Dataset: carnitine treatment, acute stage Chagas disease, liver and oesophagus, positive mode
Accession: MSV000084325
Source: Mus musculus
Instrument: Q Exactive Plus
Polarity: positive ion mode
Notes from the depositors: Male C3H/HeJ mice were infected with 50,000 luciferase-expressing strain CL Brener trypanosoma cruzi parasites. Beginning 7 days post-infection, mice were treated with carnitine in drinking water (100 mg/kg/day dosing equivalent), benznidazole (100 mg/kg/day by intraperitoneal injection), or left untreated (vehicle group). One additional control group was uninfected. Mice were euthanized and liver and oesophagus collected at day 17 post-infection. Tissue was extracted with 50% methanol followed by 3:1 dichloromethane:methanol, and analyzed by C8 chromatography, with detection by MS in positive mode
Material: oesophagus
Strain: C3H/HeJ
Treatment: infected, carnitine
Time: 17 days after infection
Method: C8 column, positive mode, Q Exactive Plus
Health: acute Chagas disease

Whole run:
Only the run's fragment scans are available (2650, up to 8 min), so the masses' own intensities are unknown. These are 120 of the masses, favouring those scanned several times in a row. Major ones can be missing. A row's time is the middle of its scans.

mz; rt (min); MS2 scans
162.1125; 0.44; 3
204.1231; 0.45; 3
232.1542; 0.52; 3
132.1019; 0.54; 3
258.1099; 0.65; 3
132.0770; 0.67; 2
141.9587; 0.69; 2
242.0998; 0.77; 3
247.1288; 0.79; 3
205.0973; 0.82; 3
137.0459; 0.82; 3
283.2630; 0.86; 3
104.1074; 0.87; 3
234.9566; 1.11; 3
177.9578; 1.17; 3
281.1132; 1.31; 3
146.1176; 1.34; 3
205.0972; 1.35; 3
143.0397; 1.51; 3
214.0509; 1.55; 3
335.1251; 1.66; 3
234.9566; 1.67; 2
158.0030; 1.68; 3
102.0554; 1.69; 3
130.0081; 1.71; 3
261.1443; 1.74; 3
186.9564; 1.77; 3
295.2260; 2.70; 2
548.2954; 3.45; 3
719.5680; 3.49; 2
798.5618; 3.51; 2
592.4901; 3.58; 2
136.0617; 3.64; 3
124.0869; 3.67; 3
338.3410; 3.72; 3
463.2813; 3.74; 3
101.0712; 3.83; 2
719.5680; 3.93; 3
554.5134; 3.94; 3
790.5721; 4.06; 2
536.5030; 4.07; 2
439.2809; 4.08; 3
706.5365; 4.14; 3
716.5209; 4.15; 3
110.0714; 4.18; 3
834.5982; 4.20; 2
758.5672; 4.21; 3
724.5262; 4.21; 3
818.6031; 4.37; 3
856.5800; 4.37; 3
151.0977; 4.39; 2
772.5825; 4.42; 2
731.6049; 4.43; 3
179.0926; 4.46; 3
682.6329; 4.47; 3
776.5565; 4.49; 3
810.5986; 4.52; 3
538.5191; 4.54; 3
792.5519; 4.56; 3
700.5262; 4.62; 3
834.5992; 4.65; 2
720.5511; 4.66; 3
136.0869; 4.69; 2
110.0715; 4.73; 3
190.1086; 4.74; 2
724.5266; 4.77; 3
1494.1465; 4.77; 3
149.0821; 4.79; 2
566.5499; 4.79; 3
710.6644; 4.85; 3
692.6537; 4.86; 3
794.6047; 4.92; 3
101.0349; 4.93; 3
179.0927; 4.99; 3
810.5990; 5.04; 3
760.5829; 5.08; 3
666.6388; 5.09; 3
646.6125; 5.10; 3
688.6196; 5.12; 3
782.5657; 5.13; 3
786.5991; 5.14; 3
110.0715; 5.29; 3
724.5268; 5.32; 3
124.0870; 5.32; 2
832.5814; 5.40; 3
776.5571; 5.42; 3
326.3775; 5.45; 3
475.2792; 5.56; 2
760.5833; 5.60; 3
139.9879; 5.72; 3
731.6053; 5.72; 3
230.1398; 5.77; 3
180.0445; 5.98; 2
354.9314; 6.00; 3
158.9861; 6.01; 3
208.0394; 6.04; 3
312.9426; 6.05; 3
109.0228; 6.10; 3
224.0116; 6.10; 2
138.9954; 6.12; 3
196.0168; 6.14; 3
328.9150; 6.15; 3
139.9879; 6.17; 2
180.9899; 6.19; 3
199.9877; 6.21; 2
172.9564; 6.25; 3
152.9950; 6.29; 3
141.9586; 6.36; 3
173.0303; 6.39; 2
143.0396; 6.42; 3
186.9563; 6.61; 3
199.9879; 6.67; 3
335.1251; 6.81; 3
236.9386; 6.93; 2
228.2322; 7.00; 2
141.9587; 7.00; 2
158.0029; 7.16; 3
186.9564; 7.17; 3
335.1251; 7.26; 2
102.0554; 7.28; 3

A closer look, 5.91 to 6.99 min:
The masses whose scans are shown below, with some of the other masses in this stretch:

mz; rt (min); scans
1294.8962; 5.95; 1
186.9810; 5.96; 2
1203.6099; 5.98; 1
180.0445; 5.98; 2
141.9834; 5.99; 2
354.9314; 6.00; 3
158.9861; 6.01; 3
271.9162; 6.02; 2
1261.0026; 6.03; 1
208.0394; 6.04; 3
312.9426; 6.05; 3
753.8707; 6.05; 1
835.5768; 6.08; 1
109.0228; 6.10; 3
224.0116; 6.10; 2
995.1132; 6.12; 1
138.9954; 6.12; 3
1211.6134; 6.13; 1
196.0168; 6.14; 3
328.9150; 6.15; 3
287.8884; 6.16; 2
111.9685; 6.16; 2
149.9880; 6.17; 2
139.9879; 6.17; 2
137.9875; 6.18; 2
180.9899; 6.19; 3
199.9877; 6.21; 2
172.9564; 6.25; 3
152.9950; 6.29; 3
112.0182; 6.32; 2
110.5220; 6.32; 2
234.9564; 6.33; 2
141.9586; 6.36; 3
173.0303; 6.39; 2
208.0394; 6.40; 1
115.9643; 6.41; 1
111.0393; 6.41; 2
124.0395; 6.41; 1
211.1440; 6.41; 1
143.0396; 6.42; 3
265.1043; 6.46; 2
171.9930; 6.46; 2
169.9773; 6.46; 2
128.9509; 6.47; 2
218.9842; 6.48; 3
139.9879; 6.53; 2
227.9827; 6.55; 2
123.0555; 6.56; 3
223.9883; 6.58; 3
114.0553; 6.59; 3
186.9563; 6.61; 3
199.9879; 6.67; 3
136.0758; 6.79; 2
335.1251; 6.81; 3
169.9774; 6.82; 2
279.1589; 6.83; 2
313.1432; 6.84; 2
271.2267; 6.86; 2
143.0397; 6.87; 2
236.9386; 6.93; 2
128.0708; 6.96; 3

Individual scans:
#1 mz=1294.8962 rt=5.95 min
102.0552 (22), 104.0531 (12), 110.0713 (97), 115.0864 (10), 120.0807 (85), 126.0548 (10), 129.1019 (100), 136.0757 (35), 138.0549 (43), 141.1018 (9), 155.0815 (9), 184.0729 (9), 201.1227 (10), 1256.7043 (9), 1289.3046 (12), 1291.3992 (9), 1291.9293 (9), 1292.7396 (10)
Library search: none. No confident formula. By mass alone: 120.0807 C8H10N+, 115.0864 C5H11N2O+, 110.0713 C5H8N3+, 102.0552 C4H8NO2+.

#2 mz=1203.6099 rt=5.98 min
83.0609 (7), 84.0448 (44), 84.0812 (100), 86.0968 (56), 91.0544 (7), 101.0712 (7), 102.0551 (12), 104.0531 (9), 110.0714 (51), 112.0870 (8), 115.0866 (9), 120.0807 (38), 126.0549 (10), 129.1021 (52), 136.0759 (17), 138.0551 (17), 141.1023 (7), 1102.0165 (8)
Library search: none. No confident formula. By mass alone: 120.0807 C8H10N+, 115.0866 C5H11N2O+, 112.0870 C5H10N3+, 102.0551 C4H8NO2+, 101.0712 C4H9N2O+, 91.0544 C7H7+, 86.0968 C5H12N+, 84.0812 C5H10N+, 84.0448 C4H6NO+, 83.0609 C4H7N2+.

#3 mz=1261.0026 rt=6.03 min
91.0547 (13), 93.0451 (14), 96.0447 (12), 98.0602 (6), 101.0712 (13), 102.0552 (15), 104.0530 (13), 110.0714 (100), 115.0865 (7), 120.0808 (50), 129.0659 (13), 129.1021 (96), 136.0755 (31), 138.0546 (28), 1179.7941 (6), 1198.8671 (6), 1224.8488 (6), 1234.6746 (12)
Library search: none. No confident formula. By mass alone: 129.0659 C5H9N2O2+, 120.0808 C8H10N+, 115.0865 C5H11N2O+, 110.0714 C5H8N3+, 102.0552 C4H8NO2+, 101.0712 C4H9N2O+, 96.0447 C5H6NO+, 93.0451 C5H5N2+, 91.0547 C7H7+.

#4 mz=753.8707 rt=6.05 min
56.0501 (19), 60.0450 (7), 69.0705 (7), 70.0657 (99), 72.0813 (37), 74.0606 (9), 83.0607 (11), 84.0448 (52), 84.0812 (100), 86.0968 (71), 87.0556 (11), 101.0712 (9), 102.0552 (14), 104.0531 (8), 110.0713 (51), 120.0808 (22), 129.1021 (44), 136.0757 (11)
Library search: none. No confident formula. By mass alone: 120.0808 C8H10N+, 110.0713 C5H8N3+, 102.0552 C4H8NO2+, 101.0712 C4H9N2O+, 87.0556 C3H7N2O+, 86.0968 C5H12N+, 84.0812 C5H10N+, 84.0448 C4H6NO+, 83.0607 C4H7N2+, 74.0606 C3H8NO+, 72.0813 C4H10N+, 70.0657 C4H8N+, 69.0705 C5H9+, 60.0450 C2H6NO+, 56.0501 C3H6N+.

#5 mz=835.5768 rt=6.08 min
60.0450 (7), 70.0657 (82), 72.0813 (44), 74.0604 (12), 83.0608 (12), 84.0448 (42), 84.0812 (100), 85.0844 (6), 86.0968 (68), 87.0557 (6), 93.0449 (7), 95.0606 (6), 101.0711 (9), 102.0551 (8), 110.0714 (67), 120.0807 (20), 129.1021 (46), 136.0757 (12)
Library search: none. No confident formula. By mass alone: 120.0807 C8H10N+, 110.0714 C5H8N3+, 102.0551 C4H8NO2+, 101.0711 C4H9N2O+, 95.0606 C5H7N2+, 93.0449 C5H5N2+, 87.0557 C3H7N2O+, 86.0968 C5H12N+, 84.0812 C5H10N+, 84.0448 C4H6NO+, 83.0608 C4H7N2+, 74.0604 C3H8NO+, 72.0813 C4H10N+, 70.0657 C4H8N+, 60.0450 C2H6NO+.

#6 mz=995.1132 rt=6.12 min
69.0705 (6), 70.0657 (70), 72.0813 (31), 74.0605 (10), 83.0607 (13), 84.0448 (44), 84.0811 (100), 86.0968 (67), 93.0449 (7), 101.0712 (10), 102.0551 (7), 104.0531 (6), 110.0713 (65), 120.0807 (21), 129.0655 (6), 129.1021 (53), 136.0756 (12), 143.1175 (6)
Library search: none. No confident formula. By mass alone: 129.0655 C5H9N2O2+, 120.0807 C8H10N+, 110.0713 C5H8N3+, 102.0551 C4H8NO2+, 101.0712 C4H9N2O+, 93.0449 C5H5N2+, 86.0968 C5H12N+, 84.0811 C5H10N+, 84.0448 C4H6NO+, 83.0607 C4H7N2+, 74.0605 C3H8NO+, 72.0813 C4H10N+, 70.0657 C4H8N+, 69.0705 C5H9+.

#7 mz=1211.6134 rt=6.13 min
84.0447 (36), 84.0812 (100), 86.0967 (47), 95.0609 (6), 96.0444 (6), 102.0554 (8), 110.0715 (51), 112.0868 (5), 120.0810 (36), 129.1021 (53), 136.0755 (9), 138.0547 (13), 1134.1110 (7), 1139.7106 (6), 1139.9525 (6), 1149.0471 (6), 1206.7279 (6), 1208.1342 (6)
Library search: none. No confident formula. By mass alone: 120.0810 C8H10N+, 112.0868 C5H10N3+, 102.0554 C4H8NO2+, 95.0609 C5H7N2+, 86.0967 C5H12N+, 84.0812 C5H10N+, 84.0447 C4H6NO+.

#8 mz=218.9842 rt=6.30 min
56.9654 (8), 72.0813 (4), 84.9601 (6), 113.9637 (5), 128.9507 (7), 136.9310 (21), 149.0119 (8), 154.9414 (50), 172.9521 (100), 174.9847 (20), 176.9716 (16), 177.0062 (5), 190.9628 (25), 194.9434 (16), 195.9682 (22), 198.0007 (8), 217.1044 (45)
Likely inorganic or metal-containing ion. Estimated probability 0.80.

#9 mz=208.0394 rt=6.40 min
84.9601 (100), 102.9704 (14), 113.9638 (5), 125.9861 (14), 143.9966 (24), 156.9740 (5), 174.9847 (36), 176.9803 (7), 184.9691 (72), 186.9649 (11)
Likely inorganic or metal-containing ion. Estimated probability 0.80.

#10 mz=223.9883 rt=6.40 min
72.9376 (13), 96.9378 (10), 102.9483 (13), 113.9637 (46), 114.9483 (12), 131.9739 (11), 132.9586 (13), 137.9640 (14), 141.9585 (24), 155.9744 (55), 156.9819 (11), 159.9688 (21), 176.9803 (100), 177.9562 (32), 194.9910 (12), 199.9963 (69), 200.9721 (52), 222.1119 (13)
Likely inorganic or metal-containing ion. A better scan would help confirm this. Estimated probability 0.78.

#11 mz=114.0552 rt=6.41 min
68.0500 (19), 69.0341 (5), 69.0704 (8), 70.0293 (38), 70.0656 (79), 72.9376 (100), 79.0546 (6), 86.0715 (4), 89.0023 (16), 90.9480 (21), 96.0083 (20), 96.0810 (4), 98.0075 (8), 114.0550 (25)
C5H8NO2+; most likely C5H7NO2 as [M+H]+. No structure assigned.

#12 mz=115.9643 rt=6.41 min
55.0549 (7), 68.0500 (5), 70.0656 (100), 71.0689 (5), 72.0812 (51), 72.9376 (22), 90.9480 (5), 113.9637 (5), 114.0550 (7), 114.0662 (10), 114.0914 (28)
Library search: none. No confident formula.

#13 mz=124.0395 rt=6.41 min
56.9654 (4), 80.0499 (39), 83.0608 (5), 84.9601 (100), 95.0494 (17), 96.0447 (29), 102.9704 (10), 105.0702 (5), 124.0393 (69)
Ion formula C6H6NO2+; adduct and structure open.

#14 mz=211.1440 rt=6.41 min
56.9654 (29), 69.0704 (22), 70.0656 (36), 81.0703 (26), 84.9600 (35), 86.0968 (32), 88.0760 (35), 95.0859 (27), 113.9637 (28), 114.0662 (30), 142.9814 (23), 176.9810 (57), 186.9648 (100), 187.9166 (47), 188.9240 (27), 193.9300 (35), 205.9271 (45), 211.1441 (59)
Ion formula probably C11H19N2O2+. A better scan would help confirm this. Much of the strong signal is not assigned to this ion.

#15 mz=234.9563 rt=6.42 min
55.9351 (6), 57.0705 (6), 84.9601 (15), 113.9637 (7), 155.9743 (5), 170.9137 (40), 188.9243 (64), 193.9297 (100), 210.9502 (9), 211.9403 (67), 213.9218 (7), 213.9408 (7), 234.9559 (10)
Likely inorganic or metal-containing ion. Estimated probability 0.80.

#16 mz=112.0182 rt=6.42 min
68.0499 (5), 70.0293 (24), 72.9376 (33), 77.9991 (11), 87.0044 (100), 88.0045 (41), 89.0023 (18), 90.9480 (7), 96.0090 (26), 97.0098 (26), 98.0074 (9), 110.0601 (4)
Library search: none. No confident formula.

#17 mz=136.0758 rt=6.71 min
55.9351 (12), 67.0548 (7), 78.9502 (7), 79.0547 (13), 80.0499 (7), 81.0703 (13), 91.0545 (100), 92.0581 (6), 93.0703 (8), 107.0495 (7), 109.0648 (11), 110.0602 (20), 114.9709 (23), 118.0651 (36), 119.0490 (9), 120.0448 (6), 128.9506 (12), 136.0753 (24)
Ion formula C8H10NO+; adduct and structure open. Estimated probability 0.99.
Assigned peaks: 136.0753: precursor; 120.0448: C7H6NO+ loss of CH4; 119.0490: C8H7O+ loss of NH3; 118.0651: C8H8N+ loss of H2O; 110.0602: C6H8NO+ loss of C2H2; 109.0648: C7H9O+ loss of HCN; 107.0495: C7H7O+ loss of CH3N; 93.0703: C7H9+ loss of HNCO; 91.0545: C7H7+ loss of CH3NO; 81.0703: C6H9+ loss of C2HNO; 80.0499: C5H6N+ loss of C3H4O; 79.0547: C6H7+ loss of C2H3NO; 67.0548: C5H7+ loss of C3H3NO

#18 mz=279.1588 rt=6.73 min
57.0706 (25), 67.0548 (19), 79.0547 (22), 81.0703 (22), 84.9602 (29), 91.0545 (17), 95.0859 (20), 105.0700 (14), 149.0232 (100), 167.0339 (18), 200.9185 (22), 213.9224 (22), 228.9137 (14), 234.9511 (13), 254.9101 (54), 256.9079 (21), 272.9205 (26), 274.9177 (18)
Ion formula C16H23O4+; adduct and structure open. Estimated probability 1.00.
Assigned peaks: 167.0339: C8H7O4+; 149.0232: C8H5O3+; 105.0700: C8H9+; 95.0859: C7H11+; 91.0545: C7H7+; 81.0703: C6H9+; 79.0547: C6H7+; 67.0548: C5H7+; 57.0706: C4H9+
Possible structures for C16H22O4 [M+H]+ (probability): Dibutyl phthalate, CCCCOC(=O)c1ccccc1C(=O)OCCCC (0.11); Diisobutyl phthalate, CC(C)COC(=O)c1ccccc1C(=O)OCC(C)C (0.04); Octyl hydrogen phthalate, CCCCCCCCOC(=O)c1ccccc1C(=O)O (0.04); not listed (0.81)

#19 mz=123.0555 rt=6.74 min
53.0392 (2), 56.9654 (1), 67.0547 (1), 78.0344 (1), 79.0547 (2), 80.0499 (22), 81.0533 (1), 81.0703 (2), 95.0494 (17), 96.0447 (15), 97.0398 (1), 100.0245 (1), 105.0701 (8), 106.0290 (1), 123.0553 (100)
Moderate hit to Nicotinamide, NC(=O)c1cccnc1; C6H6N2O as [M+H]+. The formula is firmer than the structure. The spectrum does not separate it from Isonicotinamide (NC(=O)c1ccncc1).
Assigned peaks: 123.0553: precursor; 106.0290: C6H4NO+ loss of NH3; 96.0447: C5H6NO+ loss of HCN; 80.0499: C5H6N+ loss of HNCO; 78.0344: C5H4N+ loss of CH3NO; 53.0392: C4H5+ loss of C2H2N2O

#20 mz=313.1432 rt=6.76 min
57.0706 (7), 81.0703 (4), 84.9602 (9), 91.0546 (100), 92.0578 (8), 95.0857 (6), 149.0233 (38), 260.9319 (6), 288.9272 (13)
[M+H]+ of C19H20O4: Benzyl butyl phthalate, CCCCOC(=O)c1ccccc1C(=O)OCc1ccccc1, or an isomer much like it. Estimated probability 0.92. Likely class: Benzene and substituted derivatives.
Assigned peaks: 149.0233: C8H5O3+; 95.0857: C7H11+; 91.0546: C7H7+; 81.0703: C6H9+; 57.0706: C4H9+
Possible structures for C19H20O4 [M+H]+ (probability): Benzyl butyl phthalate, CCCCOC(=O)c1ccccc1C(=O)OCc1ccccc1 (0.45); not listed (0.55)

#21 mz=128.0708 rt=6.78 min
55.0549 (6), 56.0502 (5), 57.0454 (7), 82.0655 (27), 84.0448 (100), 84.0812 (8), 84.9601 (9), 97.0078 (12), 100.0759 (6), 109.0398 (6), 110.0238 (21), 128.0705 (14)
Ion formula C6H10NO2+; adduct and structure open. Estimated probability 1.00.
Assigned peaks: 128.0705: precursor; 100.0759: C5H10NO+ loss of CO; 84.0812: C5H10N+ loss of CO2; 84.0448: C4H6NO+ loss of C2H4O; 82.0655: C5H8N+ loss of CH2O2; 56.0502: C3H6N+ loss of C3H4O2; 55.0549: C4H7+ loss of C2H3NO2

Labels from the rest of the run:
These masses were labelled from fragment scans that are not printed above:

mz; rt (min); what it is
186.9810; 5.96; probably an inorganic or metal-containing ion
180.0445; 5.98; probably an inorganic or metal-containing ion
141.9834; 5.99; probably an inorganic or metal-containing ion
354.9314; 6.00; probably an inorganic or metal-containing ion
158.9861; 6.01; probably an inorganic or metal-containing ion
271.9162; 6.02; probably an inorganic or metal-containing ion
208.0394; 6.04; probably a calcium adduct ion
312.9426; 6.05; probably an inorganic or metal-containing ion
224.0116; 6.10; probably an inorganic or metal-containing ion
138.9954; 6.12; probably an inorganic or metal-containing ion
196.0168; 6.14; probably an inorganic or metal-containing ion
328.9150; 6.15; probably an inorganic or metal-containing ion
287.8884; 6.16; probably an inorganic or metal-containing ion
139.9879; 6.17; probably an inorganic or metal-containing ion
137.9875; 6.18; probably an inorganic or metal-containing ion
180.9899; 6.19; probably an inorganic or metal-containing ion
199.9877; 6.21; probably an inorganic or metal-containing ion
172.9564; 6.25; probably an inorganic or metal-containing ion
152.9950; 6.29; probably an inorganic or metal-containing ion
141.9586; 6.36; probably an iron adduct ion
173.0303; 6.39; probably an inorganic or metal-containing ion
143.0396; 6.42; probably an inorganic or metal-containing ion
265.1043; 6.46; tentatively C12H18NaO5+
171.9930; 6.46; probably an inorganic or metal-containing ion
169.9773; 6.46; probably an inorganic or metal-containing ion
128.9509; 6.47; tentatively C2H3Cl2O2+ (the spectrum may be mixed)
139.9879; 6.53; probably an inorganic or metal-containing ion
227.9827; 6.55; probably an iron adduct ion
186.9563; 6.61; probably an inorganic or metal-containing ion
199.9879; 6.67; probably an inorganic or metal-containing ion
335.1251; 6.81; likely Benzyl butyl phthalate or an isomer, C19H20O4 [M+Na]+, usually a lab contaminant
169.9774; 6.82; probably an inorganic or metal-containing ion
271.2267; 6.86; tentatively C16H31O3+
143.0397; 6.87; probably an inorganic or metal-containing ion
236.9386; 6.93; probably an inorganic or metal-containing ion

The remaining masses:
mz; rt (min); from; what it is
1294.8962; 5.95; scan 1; unknown
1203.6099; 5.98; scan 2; unknown
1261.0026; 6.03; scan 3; unknown
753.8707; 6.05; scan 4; unknown
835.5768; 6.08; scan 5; unknown
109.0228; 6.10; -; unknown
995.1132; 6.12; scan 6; unknown
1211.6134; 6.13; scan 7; unknown
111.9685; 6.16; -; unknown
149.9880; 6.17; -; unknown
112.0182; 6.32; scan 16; unknown
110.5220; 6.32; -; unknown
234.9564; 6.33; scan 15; probably an inorganic or metal-containing ion
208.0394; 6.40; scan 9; probably an inorganic or metal-containing ion
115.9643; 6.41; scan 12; unknown
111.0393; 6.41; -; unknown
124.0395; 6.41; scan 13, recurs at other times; probably C6H6NO2+ (perhaps background, or a peak's tail)
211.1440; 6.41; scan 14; tentatively C11H19N2O2+ (the spectrum may be mixed)
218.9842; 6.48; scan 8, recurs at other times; probably an inorganic or metal-containing ion (perhaps background, or a peak's tail)
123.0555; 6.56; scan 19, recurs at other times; tentatively Nicotinamide or an isomer, C6H6N2O [M+H]+ (perhaps background, or a peak's tail)
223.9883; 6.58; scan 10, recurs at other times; probably an inorganic or metal-containing ion (perhaps background, or a peak's tail)
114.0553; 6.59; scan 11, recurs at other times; probably C5H7NO2 [M+H]+ (perhaps background, or a peak's tail)
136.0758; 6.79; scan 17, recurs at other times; C8H10NO+ (perhaps background, or a peak's tail)
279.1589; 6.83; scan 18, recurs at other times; C16H23O4+ (perhaps background, or a peak's tail)
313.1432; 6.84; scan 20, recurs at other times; Benzyl butyl phthalate or an isomer, C19H20O4 [M+H]+, usually a lab contaminant (perhaps background, or a peak's tail)
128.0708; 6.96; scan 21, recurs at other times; C6H10NO2+ (perhaps background, or a peak's tail)